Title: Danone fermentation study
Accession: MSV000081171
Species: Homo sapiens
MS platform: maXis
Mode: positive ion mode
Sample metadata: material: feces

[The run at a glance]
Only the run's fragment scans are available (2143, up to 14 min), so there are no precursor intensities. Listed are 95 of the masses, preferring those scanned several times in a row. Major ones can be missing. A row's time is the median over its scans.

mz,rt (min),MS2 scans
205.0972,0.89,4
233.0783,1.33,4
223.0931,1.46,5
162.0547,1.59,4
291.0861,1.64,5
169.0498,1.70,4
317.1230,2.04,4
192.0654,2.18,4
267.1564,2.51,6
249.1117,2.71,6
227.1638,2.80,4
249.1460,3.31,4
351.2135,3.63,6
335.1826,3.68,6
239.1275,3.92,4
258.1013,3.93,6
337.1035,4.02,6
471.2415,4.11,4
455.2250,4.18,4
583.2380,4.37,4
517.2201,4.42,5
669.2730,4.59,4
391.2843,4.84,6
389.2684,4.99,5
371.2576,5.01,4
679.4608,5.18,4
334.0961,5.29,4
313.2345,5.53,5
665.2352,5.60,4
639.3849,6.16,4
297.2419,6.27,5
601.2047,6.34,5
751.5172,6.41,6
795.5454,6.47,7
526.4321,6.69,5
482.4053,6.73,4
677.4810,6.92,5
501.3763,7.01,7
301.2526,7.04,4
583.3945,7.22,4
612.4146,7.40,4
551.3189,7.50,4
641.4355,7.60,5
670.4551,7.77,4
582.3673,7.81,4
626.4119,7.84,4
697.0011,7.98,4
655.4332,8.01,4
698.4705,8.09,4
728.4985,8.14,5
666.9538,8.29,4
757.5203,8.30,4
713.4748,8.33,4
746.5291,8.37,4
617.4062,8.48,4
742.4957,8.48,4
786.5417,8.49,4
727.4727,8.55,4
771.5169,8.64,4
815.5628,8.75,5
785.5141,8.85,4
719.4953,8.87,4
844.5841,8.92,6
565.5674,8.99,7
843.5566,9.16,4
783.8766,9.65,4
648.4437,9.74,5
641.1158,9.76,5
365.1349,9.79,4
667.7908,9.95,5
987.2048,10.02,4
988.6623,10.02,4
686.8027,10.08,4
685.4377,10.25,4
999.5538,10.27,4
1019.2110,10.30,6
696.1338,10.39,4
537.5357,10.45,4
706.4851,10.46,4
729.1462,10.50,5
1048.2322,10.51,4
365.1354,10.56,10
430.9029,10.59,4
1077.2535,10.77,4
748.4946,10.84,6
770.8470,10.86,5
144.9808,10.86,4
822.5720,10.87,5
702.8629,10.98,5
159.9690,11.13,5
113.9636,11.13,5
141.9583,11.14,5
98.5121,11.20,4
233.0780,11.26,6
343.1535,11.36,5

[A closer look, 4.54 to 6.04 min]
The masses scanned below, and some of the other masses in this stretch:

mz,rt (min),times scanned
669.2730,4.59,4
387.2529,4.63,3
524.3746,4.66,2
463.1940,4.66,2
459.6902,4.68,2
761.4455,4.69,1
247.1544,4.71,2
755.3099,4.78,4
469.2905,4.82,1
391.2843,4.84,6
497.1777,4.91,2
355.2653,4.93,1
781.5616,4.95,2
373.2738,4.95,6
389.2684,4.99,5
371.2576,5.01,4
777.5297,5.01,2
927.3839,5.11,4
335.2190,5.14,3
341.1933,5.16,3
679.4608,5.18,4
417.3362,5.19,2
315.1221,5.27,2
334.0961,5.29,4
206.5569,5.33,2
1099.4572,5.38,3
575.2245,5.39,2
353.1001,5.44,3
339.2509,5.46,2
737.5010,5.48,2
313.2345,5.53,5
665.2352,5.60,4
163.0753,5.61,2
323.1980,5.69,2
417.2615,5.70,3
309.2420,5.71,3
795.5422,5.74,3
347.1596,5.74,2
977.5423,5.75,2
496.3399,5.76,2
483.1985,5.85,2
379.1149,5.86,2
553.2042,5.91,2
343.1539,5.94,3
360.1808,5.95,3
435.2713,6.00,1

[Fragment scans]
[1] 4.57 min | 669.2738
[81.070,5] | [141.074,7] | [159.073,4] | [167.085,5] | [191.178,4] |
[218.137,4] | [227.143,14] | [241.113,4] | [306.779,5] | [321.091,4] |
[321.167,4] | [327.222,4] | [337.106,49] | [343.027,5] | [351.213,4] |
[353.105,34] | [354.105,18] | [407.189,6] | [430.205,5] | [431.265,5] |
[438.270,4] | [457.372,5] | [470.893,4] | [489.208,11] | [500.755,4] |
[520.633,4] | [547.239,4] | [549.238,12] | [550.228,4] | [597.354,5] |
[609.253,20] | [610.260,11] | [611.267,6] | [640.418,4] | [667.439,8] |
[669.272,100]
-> Tentative composition C30H46NaO15+. This scan alone may not settle the call. (p = 0.81).
Assigned peaks: 81.070 C6H9+; 167.085 C13H11+; 191.178 C14H23+; 227.143 C16H19O+; 321.091 C23H13O2+; 321.167 C16H26NaO5+; 337.106 C20H17O5+; 343.027 C11H12NaO11+; 351.213 C18H32NaO5+; 353.105 C11H22NaO11+; 431.265 C22H39O8+; 489.208 C24H34NaO9+; 547.239 C25H39O13+; 669.272 C30H46NaO15+ (precursor)

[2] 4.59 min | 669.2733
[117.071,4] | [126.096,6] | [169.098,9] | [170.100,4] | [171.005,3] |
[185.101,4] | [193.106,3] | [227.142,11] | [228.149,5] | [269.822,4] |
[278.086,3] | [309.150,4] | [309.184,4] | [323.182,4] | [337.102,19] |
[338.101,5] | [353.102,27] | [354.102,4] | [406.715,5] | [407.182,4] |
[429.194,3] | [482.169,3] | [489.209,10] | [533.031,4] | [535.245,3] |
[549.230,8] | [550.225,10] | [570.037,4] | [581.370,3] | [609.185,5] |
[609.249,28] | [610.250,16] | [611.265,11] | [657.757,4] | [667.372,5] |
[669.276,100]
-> Tentative composition C30H46NaO15+. This scan alone may not settle the call. (p = 0.81).
Assigned peaks: 193.106 C8H17O5+; 227.142 C16H19O+; 309.184 C21H25O2+; 323.182 C16H28NaO5+; 338.101 C16H18O8+•; 353.102 C20H17O6+; 429.194 C17H33O12+; 489.209 C24H34NaO9+; 609.249 C28H42NaO13+; 611.265 C28H44NaO13+; 669.276 C30H46NaO15+ (precursor)

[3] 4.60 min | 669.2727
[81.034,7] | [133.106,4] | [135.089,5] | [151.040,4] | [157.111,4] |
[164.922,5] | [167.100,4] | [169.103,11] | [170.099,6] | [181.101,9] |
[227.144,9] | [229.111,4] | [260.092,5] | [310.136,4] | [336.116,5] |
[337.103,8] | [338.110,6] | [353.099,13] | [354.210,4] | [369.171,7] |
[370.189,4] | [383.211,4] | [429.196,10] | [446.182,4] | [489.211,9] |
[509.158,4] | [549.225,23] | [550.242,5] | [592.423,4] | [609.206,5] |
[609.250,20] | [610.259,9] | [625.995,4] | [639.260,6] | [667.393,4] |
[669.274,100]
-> Tentative composition C30H46NaO15+. This scan alone may not settle the call.

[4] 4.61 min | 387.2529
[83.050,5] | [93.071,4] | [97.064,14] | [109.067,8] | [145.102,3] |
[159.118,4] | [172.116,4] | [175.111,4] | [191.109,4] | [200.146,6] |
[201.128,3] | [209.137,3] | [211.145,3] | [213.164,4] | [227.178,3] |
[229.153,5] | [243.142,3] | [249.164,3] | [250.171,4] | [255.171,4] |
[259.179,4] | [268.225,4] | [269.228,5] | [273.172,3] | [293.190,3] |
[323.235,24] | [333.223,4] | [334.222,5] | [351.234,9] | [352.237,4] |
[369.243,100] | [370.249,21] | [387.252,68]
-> Likely formula C24H34O4 ([M+H]+, ion C24H35O4+). (p = 0.92). Class: Steroids and steroid derivatives.
Structure candidates for C24H34O4 [M+H]+, most likely first: 0.40 3,12-Dioxochol-4-en-24-oic Acid, CC(CCC(=O)O)C1CCC2C3CCC4=CC(=O)CCC4(C)C3CC(=O)C12C; 0.03 CC12CCC(=O)C=C1CCC1C2CCC2(C)C1C1CCC1C2(O)CCC(=O)O; 0.57 not listed
Assigned peaks: 83.050 C5H7O+; 97.064 C6H9O+; 175.111 C12H15O+; 323.235 C23H31O+; 369.243 C24H33O3+; 370.249 C24H34O3+•; 387.252 C24H35O4+ (precursor)

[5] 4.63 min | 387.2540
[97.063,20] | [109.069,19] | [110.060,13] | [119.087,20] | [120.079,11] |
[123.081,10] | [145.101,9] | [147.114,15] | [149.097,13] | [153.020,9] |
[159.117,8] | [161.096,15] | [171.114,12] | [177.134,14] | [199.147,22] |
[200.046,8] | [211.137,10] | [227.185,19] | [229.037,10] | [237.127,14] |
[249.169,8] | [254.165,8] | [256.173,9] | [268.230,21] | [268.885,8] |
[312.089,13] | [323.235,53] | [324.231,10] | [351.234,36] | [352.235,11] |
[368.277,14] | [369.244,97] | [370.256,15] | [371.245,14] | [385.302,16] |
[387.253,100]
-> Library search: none. Formula: undetermined. Precursor loses H2O to 369.244, 2 H2O to 351.234. By mass alone: 159.117 C12H15+, 145.101 C11H13+, 123.081 C8H11O+, 110.060 C6H8NO+.

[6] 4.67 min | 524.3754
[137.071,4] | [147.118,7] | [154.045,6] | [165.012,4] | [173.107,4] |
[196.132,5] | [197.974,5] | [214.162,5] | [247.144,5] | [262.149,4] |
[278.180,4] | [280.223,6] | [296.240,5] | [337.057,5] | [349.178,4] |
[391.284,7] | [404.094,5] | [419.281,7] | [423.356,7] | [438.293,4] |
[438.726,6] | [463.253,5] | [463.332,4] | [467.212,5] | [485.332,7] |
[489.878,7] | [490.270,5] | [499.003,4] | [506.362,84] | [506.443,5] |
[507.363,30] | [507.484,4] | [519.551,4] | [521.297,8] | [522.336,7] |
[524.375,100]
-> Tentative composition C33H50NO4+. This scan alone may not settle the call. (p = 0.74).
Assigned peaks: 196.132 C11H18NO2+; 391.284 C24H39O4+; 506.362 C33H48NO3+; 524.375 C33H50NO4+ (precursor)

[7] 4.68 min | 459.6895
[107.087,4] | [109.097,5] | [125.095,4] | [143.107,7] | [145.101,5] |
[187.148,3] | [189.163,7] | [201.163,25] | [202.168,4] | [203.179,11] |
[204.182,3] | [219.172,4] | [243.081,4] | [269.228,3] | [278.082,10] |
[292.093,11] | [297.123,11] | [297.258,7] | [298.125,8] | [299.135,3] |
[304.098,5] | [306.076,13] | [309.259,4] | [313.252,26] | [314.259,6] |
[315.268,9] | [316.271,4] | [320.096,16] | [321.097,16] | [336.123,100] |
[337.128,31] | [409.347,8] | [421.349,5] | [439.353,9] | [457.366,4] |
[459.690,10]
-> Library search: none. Formula: undetermined. By mass alone: 145.101 C11H13+, 143.107 C8H15O2+.

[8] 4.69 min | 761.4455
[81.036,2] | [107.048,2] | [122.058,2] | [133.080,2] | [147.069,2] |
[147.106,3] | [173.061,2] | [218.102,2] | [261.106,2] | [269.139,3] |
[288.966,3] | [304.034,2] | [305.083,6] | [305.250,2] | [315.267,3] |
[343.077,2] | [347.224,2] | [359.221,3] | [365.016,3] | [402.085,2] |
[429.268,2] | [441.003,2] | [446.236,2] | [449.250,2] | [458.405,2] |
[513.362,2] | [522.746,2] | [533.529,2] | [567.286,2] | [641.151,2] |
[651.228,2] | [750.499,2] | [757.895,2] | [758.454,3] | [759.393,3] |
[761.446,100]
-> Tentative composition C40H66NaO12+.

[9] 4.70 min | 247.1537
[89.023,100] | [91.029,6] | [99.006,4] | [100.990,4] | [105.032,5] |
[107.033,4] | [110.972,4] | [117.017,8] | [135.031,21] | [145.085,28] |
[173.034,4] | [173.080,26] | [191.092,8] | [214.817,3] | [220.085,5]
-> Likely formula C12H22O5 ([M+H]+, ion C12H23O5+). This scan alone may not settle the call. (p = 0.93).
Structure candidates for C12H22O5 [M+H]+, most likely first: 0.17 dibutyl (s)-malate, CCCCOC(=O)CC(O)C(=O)OCCCC; 0.05 butyl 2-(2-butoxy-2-oxoethoxy)acetate, CCCCOC(=O)COCC(=O)OCCCC; 0.78 not listed
Assigned peaks: 89.023 C3H5O3+; 173.080 C8H13O4+; 191.092 C8H15O5+

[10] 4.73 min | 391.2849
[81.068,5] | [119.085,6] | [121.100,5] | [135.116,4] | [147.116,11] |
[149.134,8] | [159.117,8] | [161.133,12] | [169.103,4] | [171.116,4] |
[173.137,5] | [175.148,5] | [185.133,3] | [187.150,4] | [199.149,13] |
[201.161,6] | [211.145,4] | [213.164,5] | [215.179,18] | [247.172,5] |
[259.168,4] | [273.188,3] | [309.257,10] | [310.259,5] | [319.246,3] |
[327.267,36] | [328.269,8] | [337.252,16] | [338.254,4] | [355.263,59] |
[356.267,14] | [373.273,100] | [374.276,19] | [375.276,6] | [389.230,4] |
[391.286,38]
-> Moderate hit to 12-Ketolithocholic acid, CC(CCC(=O)O)C1CCC2C3CCC4CC(O)CCC4(C)C3CC(=O)C12C; C24H38O4 as [M+H]+. The formula is firmer than the structure. Belongs to Lipids and lipid-like molecules / Steroids and steroid derivatives.
Assigned peaks: 119.085 C9H11+; 121.100 C9H13+; 135.116 C10H15+; 159.117 C12H15+; 161.133 C12H17+; 171.116 C13H15+; 175.148 C13H19+; 213.164 C16H21+; 215.179 C16H23+; 259.168 C17H23O2+; 309.257 C23H33+; 327.267 C23H35O+; 337.252 C24H33O+; 355.263 C24H35O2+; 373.273 C24H37O3+; 391.286 C24H39O4+ (precursor)

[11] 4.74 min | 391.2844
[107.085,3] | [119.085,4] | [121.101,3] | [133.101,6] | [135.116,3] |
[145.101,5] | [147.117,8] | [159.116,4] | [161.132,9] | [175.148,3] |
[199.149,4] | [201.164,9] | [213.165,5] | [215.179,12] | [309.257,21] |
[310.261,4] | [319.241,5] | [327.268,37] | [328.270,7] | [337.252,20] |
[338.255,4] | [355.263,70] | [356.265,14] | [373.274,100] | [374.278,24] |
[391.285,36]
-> [M+H]+ of C24H38O4. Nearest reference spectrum 12-Ketolithocholic acid, CC(CCC(=O)O)C1CCC2C3CCC4CC(O)CCC4(C)C3CC(=O)C12C; the fit is partial, so an isomer is as likely. Belongs to Lipids and lipid-like molecules > Steroids and steroid derivatives.
Assigned peaks: 107.085 C8H11+; 119.085 C9H11+; 121.101 C9H13+; 133.101 C10H13+; 135.116 C10H15+; 145.101 C11H13+; 147.117 C11H15+; 159.116 C12H15+; 161.132 C12H17+; 175.148 C13H19+; 199.149 C15H19+; 201.164 C15H21+; 213.165 C16H21+; 215.179 C16H23+; 309.257 C23H33+; 319.241 C24H31+; 327.268 C23H35O+; 337.252 C24H33O+; 355.263 C24H35O2+; 373.274 C24H37O3+; 391.285 C24H39O4+ (precursor)

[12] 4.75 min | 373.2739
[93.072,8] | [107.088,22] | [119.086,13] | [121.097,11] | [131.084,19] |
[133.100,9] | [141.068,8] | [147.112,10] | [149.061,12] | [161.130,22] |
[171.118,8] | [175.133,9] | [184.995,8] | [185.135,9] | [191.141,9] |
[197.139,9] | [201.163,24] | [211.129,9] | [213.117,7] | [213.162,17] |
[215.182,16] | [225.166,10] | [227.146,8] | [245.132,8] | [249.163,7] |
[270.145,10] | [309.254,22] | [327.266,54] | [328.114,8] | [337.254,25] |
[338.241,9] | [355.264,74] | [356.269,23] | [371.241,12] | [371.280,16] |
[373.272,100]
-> Composition C24H37O3+; not identified further.

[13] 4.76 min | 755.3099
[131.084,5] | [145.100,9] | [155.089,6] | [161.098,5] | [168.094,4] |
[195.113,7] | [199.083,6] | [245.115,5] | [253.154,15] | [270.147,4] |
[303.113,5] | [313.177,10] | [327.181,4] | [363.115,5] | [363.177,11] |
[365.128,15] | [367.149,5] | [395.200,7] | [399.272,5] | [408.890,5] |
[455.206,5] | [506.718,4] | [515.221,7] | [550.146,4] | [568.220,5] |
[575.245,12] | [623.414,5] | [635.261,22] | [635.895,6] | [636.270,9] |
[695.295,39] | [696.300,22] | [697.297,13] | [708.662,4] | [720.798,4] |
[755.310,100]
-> Composition C34H52NaO17+; not identified further. This scan alone may not settle the call.

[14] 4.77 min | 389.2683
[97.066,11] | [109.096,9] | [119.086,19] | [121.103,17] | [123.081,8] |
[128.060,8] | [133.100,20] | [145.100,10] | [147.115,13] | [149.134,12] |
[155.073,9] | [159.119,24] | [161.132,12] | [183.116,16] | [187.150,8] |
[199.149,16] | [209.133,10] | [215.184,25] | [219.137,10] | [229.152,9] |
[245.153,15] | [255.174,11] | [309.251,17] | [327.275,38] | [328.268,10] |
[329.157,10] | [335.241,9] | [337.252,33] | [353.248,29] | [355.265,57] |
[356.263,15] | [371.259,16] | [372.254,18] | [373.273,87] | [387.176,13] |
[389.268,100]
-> Tentative composition C24H37O4+.

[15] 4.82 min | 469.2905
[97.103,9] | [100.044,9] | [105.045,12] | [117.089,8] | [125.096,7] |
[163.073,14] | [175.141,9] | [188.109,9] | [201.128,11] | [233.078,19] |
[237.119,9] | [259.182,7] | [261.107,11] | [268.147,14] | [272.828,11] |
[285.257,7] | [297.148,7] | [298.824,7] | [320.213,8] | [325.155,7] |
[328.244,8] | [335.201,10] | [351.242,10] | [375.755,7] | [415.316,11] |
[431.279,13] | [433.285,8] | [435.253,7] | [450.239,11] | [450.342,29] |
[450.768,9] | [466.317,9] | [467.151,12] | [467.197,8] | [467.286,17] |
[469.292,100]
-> Tentative composition C27H42NaO5+. This ion alone may not settle the call.

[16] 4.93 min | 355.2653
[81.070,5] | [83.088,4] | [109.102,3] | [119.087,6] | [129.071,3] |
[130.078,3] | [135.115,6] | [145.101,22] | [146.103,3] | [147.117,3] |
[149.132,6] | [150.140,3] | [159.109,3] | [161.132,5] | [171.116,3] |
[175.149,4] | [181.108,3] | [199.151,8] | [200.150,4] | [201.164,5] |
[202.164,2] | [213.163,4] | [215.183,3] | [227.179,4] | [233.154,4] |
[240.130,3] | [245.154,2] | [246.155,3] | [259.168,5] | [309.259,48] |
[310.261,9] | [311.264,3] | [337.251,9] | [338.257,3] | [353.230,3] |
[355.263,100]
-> Composition C24H35O2+; not identified further. (p = 1.00). Class: Steroids and steroid derivatives. Possibly formed in the source.
Assigned peaks: 81.070 C6H9+; 129.071 C10H9+; 145.101 C11H13+; 147.117 C11H15+; 149.132 C11H17+; 161.132 C12H17+; 171.116 C13H15+; 175.149 C13H19+; 201.164 C15H21+; 213.163 C16H21+; 227.179 C17H23+; 233.154 C15H21O2+; 245.154 C16H21O2+; 259.168 C17H23O2+; 309.259 C23H33+; 337.251 C24H33O+; 355.263 C24H35O2+ (precursor)

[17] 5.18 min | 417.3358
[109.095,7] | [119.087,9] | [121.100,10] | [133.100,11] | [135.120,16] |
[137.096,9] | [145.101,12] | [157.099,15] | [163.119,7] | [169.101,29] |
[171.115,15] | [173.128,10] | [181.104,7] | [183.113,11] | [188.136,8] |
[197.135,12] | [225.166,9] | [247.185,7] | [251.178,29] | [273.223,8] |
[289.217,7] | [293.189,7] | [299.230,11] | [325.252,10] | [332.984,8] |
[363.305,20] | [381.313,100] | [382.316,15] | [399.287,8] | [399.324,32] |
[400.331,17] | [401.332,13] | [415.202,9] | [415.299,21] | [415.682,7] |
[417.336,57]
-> Composition C27H45O3+; not identified further. (p = 1.00). Class: Steroids and steroid derivatives.
Structure candidates for C27H44O3 [M+H]+, most likely first: 0.25 Calcitriol, C=C1C(=CC=C2CCCC3(C)C2CCC3C(C)CCCC(C)(C)O)CC(O)CC1O; 0.18 Secalciferol, C=C1CCC(O)CC1=CC=C1CCCC2(C)C1CCC2C(C)CCC(O)C(C)(C)O; 0.08 Tacalcitol, C=C1C(=CC=C2CCCC3(C)C2CCC3C(C)CCC(O)C(C)C)CC(O)CC1O; 0.49 not listed
Assigned peaks: 121.100 C9H13+; 137.096 C9H13O+; 145.101 C11H13+; 169.101 C13H13+; 273.223 C19H29O+; 289.217 C19H29O2+; 363.305 C27H39+; 381.313 C27H41O+; 399.324 C27H43O2+; 400.331 C27H44O2+•; 417.336 C27H45O3+ (precursor)

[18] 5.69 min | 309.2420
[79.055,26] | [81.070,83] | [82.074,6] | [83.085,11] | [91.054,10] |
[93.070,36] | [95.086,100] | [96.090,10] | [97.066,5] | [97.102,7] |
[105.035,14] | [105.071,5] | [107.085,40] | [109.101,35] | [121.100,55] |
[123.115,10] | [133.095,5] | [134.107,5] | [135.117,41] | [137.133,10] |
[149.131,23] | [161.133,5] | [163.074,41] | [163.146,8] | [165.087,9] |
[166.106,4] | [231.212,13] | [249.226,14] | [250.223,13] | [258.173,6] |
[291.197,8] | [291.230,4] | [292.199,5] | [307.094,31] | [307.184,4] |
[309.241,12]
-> Composition C19H33O3+; not identified further. (p = 1.00).
Assigned peaks: 79.055 C6H7+; 81.070 C6H9+; 83.085 C6H11+; 91.054 C7H7+; 93.070 C7H9+; 95.086 C7H11+; 97.102 C7H13+; 107.085 C8H11+; 109.101 C8H13+; 121.100 C9H13+; 135.117 C10H15+; 137.133 C10H17+; 149.131 C11H17+; 161.133 C12H17+; 231.212 C17H27+; 291.230 C19H31O2+; 309.241 C19H33O3+ (precursor)

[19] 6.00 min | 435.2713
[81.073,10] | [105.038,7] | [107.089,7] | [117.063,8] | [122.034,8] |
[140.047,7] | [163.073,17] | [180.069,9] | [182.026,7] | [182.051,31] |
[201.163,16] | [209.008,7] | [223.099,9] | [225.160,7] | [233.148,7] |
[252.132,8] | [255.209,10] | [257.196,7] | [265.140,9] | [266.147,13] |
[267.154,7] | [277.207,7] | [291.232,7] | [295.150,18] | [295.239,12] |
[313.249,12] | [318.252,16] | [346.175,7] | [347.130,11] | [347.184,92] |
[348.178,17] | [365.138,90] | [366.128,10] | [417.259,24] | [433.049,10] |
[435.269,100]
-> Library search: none. Formula: undetermined. Precursor loses H2O to 417.259, C6H12O6 to 255.209. By mass alone: 122.034 C5H4N3O+.

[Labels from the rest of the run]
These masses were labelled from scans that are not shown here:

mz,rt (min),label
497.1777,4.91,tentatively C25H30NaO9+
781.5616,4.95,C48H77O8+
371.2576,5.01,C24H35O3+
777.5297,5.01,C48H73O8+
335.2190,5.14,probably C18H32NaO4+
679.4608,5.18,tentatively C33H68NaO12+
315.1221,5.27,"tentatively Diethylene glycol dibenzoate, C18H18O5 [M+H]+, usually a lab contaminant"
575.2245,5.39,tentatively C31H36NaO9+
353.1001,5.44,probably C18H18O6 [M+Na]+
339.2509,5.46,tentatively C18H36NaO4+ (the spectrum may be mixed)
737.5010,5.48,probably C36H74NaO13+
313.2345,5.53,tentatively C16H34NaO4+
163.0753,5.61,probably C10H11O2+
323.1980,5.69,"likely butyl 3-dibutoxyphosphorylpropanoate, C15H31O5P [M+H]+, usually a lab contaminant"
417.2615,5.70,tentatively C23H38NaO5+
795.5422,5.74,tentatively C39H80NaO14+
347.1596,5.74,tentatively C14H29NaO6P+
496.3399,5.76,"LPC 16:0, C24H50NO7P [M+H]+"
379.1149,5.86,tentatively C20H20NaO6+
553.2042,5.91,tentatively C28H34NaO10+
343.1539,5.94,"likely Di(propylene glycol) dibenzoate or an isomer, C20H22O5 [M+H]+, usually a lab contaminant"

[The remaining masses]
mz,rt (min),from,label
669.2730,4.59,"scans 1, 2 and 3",tentatively C30H46NaO15+
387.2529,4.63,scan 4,probably C24H34O4 [M+H]+
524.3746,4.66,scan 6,tentatively C33H50NO4+
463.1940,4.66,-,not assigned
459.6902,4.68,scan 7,not assigned
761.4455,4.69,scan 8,tentatively C40H66NaO12+
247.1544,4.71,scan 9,probably C12H22O5 [M+H]+
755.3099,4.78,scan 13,probably C34H52NaO17+
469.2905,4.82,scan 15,tentatively C27H42NaO5+
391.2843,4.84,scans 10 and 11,"tentatively 12-Ketolithocholic acid or an isomer, C24H38O4 [M+H]+"
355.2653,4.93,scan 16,C24H35O2+
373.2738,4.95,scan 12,probably C24H37O3+
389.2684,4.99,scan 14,tentatively C24H37O4+
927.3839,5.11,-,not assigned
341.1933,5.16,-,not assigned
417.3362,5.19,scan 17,C27H45O3+
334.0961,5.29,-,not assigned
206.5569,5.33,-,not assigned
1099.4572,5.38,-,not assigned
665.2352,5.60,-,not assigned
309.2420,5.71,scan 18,C19H33O3+
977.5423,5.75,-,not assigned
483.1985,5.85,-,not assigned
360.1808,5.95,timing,"probably [M+NH4]+ of the molecule that gives 343.1539 (likely Di(propylene glycol) dibenzoate or an isomer), usually a lab contaminant"
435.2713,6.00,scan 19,not assigned

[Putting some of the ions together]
- At 5.94 min, 2 masses probably come from one molecule, likely Di(propylene glycol) dibenzoate or an isomer (C20H22O5), usually a lab contaminant: 343.1539 [M+H]+ and 360.1808 [M+NH4]+.